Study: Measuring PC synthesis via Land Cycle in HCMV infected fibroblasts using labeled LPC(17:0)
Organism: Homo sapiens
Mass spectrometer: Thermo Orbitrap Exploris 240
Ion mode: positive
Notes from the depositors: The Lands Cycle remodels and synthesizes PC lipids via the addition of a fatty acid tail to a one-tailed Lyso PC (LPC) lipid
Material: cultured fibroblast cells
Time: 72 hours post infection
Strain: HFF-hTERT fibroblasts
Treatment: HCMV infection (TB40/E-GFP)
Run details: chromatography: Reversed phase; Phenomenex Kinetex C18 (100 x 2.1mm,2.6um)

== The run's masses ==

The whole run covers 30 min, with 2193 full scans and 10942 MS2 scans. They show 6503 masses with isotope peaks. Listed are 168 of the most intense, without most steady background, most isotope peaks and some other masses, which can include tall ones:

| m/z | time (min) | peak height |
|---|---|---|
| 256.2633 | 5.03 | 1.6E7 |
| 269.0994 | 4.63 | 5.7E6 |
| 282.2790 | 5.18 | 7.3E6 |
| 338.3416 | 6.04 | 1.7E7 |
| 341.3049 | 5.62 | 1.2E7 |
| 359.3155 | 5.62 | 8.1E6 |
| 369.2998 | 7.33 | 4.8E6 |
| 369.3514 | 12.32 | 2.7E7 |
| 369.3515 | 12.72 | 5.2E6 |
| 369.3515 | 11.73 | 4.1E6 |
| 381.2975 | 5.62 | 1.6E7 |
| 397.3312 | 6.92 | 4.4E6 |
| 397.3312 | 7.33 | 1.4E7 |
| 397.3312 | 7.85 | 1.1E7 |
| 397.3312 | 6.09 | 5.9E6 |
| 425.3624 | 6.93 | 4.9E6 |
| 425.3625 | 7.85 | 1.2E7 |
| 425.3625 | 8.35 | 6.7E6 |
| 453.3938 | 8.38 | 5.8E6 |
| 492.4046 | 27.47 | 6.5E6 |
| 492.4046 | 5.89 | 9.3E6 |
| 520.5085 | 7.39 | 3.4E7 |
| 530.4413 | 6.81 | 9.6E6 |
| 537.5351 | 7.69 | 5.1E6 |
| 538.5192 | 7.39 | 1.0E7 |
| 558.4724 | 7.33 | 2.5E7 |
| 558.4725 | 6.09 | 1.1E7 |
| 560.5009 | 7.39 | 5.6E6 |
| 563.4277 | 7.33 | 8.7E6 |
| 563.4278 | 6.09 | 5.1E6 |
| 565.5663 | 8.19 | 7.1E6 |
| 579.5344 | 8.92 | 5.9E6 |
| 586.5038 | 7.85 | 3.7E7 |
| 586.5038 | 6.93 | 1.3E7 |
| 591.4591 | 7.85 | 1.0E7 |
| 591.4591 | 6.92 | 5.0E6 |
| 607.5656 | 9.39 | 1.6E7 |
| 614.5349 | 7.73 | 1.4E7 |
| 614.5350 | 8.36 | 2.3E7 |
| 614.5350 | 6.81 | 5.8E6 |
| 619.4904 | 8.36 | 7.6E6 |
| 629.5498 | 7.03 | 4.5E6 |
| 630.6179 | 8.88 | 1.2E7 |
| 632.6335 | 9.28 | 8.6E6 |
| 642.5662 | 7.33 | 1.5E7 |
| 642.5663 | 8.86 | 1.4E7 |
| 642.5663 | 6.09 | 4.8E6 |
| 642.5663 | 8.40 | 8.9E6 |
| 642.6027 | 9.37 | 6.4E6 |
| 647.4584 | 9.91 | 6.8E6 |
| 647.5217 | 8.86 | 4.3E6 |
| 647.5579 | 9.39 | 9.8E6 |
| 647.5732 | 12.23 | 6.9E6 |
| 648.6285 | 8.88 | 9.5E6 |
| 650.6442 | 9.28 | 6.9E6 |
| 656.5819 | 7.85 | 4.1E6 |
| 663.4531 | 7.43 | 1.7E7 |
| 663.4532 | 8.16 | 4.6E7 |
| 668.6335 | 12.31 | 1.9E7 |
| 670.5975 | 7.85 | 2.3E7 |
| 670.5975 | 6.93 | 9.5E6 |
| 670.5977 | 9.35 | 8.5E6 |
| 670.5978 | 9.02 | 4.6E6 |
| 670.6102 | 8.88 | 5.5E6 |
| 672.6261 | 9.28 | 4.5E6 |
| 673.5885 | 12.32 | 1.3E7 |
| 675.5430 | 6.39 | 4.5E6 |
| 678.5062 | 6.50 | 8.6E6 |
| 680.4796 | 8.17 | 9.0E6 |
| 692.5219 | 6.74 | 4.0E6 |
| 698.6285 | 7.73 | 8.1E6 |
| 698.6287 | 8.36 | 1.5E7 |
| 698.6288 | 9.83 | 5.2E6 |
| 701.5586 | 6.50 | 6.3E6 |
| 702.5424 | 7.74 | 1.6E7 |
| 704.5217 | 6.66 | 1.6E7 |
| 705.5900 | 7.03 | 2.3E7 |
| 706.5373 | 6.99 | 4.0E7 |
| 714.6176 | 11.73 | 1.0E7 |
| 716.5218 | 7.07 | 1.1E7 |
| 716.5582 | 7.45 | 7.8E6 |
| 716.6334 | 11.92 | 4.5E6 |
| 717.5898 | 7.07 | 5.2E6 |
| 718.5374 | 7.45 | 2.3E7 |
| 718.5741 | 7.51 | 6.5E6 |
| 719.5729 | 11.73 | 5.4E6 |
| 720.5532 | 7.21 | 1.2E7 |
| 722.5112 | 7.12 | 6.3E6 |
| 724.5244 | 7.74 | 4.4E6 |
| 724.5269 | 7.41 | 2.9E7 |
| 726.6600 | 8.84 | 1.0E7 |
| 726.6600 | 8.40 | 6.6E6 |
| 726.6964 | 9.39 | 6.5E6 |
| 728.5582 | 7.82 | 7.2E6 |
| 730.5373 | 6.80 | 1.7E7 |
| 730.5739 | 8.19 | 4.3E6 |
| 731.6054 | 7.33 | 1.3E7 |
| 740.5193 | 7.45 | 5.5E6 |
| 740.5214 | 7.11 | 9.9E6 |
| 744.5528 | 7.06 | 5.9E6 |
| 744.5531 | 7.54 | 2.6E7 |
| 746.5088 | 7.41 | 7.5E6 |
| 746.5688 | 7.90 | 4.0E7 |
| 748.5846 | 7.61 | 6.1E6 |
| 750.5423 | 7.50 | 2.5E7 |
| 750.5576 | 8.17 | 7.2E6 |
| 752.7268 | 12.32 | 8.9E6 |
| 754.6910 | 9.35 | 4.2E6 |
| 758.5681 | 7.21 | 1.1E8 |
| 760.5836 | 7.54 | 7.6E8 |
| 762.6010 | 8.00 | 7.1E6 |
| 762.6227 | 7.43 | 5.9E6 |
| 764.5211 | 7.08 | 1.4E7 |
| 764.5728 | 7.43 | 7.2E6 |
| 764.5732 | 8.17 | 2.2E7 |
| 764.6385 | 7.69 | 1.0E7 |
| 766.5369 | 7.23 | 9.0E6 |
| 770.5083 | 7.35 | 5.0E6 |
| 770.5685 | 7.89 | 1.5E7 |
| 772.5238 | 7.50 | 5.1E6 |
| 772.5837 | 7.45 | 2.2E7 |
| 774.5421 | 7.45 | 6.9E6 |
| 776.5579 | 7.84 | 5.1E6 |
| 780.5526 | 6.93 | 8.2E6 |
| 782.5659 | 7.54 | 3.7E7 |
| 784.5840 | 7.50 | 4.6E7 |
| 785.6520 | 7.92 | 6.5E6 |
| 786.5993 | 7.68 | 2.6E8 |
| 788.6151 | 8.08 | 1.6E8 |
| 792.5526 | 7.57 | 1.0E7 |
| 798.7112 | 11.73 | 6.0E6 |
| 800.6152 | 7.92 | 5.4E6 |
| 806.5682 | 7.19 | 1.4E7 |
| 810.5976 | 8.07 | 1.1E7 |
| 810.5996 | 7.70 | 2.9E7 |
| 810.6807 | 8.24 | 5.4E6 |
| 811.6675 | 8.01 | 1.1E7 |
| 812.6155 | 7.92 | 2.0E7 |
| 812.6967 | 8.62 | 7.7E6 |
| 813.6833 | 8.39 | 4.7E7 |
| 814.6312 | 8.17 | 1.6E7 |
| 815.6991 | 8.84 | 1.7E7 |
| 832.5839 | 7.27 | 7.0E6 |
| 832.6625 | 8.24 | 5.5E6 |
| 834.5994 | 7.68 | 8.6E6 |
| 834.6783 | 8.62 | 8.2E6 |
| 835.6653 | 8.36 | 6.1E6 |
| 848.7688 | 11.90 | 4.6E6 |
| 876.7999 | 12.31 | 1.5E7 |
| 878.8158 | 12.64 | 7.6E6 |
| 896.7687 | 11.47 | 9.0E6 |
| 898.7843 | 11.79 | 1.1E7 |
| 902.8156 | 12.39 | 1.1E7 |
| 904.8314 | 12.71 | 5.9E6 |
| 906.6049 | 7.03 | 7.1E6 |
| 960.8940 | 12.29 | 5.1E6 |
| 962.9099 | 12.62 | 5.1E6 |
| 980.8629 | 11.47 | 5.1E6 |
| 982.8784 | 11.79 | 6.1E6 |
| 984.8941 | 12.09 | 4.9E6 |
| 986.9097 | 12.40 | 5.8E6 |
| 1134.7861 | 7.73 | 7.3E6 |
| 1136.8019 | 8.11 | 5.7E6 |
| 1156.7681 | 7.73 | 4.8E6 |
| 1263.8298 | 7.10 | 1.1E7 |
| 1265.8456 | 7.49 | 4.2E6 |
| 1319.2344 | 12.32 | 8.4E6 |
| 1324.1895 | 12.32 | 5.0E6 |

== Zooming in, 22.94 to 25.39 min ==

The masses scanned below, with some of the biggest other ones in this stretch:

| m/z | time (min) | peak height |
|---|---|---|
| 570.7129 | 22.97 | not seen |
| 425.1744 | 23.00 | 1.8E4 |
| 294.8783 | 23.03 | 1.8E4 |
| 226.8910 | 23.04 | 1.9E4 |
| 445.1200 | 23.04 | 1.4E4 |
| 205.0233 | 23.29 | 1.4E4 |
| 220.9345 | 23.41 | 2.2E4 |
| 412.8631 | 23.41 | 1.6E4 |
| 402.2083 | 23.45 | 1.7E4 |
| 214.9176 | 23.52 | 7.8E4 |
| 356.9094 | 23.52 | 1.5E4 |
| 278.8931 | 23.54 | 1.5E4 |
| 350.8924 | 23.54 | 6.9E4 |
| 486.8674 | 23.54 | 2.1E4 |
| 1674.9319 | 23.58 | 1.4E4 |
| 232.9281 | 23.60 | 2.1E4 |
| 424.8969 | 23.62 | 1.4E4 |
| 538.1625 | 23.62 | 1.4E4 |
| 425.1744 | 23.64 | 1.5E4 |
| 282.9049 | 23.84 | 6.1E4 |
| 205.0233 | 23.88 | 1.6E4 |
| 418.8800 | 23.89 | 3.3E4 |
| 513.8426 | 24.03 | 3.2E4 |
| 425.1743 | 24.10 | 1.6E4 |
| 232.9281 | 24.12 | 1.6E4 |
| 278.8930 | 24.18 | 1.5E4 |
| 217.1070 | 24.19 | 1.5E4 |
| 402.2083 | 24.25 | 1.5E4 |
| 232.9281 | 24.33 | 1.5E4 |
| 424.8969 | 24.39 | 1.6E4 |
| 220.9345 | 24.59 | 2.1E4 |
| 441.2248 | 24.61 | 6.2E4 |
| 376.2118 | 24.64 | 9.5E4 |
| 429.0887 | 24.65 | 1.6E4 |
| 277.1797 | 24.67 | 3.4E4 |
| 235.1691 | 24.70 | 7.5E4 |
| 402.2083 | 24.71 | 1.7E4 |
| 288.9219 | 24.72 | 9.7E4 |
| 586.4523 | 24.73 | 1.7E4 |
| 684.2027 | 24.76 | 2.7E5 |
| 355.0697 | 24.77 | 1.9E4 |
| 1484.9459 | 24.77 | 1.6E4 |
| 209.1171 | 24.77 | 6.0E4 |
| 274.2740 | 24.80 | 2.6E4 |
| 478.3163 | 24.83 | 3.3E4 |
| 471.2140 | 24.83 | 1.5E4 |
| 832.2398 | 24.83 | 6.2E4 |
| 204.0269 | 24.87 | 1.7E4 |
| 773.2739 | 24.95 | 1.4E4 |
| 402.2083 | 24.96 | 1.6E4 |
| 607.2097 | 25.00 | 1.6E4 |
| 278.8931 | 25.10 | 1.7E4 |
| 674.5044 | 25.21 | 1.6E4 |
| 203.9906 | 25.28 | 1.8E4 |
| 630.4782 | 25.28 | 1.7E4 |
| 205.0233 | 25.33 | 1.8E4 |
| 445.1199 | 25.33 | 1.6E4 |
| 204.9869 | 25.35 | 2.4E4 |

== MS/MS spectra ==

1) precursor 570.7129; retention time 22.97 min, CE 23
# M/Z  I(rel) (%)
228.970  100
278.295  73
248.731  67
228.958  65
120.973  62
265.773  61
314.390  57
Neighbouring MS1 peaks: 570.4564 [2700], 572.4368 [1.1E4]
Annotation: Likely inorganic or metal-containing ion.

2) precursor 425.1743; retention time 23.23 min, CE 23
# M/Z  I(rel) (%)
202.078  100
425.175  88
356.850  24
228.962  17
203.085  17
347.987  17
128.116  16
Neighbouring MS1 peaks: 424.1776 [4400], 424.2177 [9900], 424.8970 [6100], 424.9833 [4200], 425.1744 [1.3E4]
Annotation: Tentative composition C28H25O4+. The spectrum may be mixed.
Fragment ions: m/z 425.175 C28H25O4+ (precursor) | m/z 203.085 C16H11+ | m/z 202.078 C16H10+•
Possible structures for C28H24O4 [M+H]+ (probability): COc1cc(C=CC(=O)C=Cc2cccc(C#Cc3ccccc3)c2)cc(OC)c1OC, p=14% | not listed, p=86%

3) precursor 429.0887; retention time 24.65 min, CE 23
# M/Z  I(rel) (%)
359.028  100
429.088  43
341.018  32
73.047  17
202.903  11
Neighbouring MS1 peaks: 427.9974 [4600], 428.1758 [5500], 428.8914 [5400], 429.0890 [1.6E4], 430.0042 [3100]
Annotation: Likely siloxane background ion. This scan alone may not settle the call.

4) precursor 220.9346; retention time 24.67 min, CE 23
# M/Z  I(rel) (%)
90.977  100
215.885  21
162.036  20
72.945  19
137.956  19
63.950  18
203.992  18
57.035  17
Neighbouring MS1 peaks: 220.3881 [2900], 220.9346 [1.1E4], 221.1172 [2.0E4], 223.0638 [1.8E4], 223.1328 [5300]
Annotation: Likely inorganic or metal-containing ion. The spectrum may be mixed.

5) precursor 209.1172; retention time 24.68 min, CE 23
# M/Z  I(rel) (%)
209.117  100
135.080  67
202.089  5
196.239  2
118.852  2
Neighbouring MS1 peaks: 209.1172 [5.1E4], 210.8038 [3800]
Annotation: Likely formula C12H16O3 ([M+H]+, ion C12H17O3+).
Fragment ions: m/z 209.117 C12H17O3+ (precursor) | m/z 135.080 C9H11O+ (C3H6O2 lost)
Possible structures for C12H16O3 [M+H]+ (probability): ethyl 2-(4-methoxyphenyl)propanoate, CCOC(=O)C(C)c1ccc(OC)cc1, p=14% | not listed, p=86%

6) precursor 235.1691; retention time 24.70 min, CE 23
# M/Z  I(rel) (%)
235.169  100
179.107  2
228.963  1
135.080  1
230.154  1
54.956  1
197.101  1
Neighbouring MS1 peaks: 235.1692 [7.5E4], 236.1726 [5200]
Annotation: Tentative composition C15H23O2+. This scan alone may not settle the call.

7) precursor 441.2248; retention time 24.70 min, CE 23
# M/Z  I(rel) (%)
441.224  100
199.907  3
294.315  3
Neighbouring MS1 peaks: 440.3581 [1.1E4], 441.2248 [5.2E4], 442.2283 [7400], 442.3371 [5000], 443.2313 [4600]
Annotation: Tentative composition C24H34NaO6+. Another ion of the same compound would help confirm this.

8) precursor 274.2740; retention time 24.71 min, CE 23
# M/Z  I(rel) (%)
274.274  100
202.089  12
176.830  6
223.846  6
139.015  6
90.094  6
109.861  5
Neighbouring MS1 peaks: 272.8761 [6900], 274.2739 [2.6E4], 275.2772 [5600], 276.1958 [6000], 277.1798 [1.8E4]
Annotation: Tentative composition C16H36NO2+.

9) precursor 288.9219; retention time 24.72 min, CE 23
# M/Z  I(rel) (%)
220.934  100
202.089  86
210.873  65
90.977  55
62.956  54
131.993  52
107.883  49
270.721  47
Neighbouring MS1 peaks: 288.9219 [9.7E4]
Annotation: Likely inorganic or metal-containing ion.

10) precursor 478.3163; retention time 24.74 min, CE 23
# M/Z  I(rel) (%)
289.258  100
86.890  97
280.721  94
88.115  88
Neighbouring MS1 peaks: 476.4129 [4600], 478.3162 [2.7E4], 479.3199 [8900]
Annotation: Tentative composition C27H44NO6+. This scan alone may not settle the call. Some main peaks are unassigned, so the spectrum may be mixed.

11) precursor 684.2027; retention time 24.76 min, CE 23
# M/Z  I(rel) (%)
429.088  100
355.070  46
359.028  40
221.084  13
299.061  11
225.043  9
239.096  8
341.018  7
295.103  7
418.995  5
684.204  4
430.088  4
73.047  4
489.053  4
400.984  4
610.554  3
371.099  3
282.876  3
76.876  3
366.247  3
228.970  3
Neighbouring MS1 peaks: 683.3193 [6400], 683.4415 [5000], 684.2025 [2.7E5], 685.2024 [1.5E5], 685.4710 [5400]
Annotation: Likely siloxane background ion.

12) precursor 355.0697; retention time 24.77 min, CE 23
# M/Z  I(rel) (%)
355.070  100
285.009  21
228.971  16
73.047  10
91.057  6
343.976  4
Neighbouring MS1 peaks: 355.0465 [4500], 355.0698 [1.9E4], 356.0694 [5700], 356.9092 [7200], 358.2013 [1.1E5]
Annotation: Likely siloxane background ion. This scan alone may not settle the call.

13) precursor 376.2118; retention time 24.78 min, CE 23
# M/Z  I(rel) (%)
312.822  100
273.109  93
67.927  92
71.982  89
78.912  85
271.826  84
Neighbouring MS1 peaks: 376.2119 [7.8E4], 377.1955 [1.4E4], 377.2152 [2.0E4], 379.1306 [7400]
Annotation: Tentative composition C21H30NO5+. This scan alone may not settle the call. Some main peaks are unassigned, so the spectrum may be mixed.

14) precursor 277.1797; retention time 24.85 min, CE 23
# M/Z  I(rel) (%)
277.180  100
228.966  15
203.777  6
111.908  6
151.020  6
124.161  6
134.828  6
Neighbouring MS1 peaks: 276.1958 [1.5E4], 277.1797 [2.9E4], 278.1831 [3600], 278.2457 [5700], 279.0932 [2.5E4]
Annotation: Tentative composition C17H25O3+. This scan alone may not settle the call.

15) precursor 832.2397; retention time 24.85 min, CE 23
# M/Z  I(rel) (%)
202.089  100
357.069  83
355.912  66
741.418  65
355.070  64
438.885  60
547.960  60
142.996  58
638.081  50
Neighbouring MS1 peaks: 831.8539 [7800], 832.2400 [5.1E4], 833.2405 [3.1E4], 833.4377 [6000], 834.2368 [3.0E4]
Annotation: Likely siloxane background ion. This scan alone may not settle the call.

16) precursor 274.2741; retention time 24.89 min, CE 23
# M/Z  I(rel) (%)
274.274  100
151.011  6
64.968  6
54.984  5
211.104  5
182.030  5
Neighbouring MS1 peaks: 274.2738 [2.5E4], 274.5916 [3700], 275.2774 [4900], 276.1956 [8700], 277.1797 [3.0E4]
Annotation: Tentative composition C16H36NO2+.

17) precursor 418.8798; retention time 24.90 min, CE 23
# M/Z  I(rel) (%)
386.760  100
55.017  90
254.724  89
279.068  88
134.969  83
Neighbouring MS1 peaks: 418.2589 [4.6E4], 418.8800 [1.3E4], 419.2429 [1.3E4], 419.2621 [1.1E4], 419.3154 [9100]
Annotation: Likely inorganic or metal-containing ion. The spectrum may be mixed.

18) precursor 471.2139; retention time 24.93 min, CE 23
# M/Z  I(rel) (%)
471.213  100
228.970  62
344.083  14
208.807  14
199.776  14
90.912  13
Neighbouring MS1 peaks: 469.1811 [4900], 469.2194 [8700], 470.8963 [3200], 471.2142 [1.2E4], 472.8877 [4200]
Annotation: Tentative composition C25H36KO6+.

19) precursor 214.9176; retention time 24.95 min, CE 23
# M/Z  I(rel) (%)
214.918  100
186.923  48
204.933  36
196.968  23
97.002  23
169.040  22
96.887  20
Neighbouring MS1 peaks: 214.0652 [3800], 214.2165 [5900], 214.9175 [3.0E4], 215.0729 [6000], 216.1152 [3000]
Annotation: Likely inorganic or metal-containing ion.

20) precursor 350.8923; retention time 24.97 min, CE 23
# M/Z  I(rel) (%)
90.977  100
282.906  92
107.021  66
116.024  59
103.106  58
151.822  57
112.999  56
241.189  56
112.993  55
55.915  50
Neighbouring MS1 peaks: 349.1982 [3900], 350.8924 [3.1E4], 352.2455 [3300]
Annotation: Likely inorganic or metal-containing ion. This scan alone may not settle the call.

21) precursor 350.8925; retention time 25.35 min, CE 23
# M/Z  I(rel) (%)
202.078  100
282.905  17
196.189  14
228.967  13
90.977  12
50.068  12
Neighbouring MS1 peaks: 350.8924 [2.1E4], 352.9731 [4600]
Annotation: Likely inorganic or metal-containing ion.

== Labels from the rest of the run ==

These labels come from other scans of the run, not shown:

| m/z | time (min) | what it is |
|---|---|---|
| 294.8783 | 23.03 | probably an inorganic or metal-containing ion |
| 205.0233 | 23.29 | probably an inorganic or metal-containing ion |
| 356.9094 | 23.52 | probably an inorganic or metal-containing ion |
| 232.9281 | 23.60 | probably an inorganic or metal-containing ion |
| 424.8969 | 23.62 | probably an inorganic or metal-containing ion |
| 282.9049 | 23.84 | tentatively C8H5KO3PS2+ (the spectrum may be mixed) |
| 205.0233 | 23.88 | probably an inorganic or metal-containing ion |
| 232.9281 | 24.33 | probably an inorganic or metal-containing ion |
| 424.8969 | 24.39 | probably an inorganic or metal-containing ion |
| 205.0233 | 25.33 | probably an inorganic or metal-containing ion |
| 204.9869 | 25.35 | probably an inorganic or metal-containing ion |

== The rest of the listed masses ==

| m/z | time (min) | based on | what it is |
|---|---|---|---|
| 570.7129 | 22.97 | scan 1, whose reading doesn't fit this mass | not assigned |
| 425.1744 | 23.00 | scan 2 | tentatively C28H25O4+ (the spectrum may be mixed) |
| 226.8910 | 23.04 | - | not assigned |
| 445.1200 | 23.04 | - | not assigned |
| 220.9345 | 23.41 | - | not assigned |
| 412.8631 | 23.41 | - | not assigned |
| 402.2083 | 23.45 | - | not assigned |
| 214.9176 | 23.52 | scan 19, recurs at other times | probably an inorganic or metal-containing ion (perhaps background, or a peak's tail) |
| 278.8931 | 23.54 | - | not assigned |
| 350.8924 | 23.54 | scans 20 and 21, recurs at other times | probably an inorganic or metal-containing ion (perhaps background, or a peak's tail) |
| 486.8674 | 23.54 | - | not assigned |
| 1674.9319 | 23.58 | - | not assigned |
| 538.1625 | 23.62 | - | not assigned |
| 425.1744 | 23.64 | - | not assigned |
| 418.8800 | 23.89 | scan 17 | probably an inorganic or metal-containing ion |
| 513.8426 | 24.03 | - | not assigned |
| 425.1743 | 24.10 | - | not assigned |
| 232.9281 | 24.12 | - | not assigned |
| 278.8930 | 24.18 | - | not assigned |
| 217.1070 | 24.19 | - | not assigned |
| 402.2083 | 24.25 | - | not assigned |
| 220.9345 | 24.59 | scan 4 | probably an inorganic or metal-containing ion |
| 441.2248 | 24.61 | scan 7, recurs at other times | tentatively C24H34NaO6+ (perhaps background, or a peak's tail) |
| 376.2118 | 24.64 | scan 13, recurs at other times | tentatively C21H30NO5+ (the spectrum may be mixed) (perhaps background, or a peak's tail) |
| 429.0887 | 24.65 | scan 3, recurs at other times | probably a siloxane background ion (perhaps background, or a peak's tail) |
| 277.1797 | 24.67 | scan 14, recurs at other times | tentatively C17H25O3+ (perhaps background, or a peak's tail) |
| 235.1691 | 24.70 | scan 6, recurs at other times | tentatively C15H23O2+ (perhaps background, or a peak's tail) |
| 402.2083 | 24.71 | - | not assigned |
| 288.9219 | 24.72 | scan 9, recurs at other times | probably an inorganic or metal-containing ion (perhaps background, or a peak's tail) |
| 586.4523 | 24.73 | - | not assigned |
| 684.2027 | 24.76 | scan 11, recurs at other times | probably a siloxane background ion (perhaps background, or a peak's tail) |
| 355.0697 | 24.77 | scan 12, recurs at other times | probably a siloxane background ion (perhaps background, or a peak's tail) |
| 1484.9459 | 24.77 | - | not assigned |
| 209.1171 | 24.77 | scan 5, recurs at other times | probably C12H16O3 [M+H]+ (perhaps background, or a peak's tail) |
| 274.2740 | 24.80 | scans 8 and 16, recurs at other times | tentatively C16H36NO2+ (perhaps background, or a peak's tail) |
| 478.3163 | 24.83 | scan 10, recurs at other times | tentatively C27H44NO6+ (the spectrum may be mixed) (perhaps background, or a peak's tail) |
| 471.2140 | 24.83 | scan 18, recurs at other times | tentatively C25H36KO6+ (perhaps background, or a peak's tail) |
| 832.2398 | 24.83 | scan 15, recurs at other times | probably a siloxane background ion (perhaps background, or a peak's tail) |
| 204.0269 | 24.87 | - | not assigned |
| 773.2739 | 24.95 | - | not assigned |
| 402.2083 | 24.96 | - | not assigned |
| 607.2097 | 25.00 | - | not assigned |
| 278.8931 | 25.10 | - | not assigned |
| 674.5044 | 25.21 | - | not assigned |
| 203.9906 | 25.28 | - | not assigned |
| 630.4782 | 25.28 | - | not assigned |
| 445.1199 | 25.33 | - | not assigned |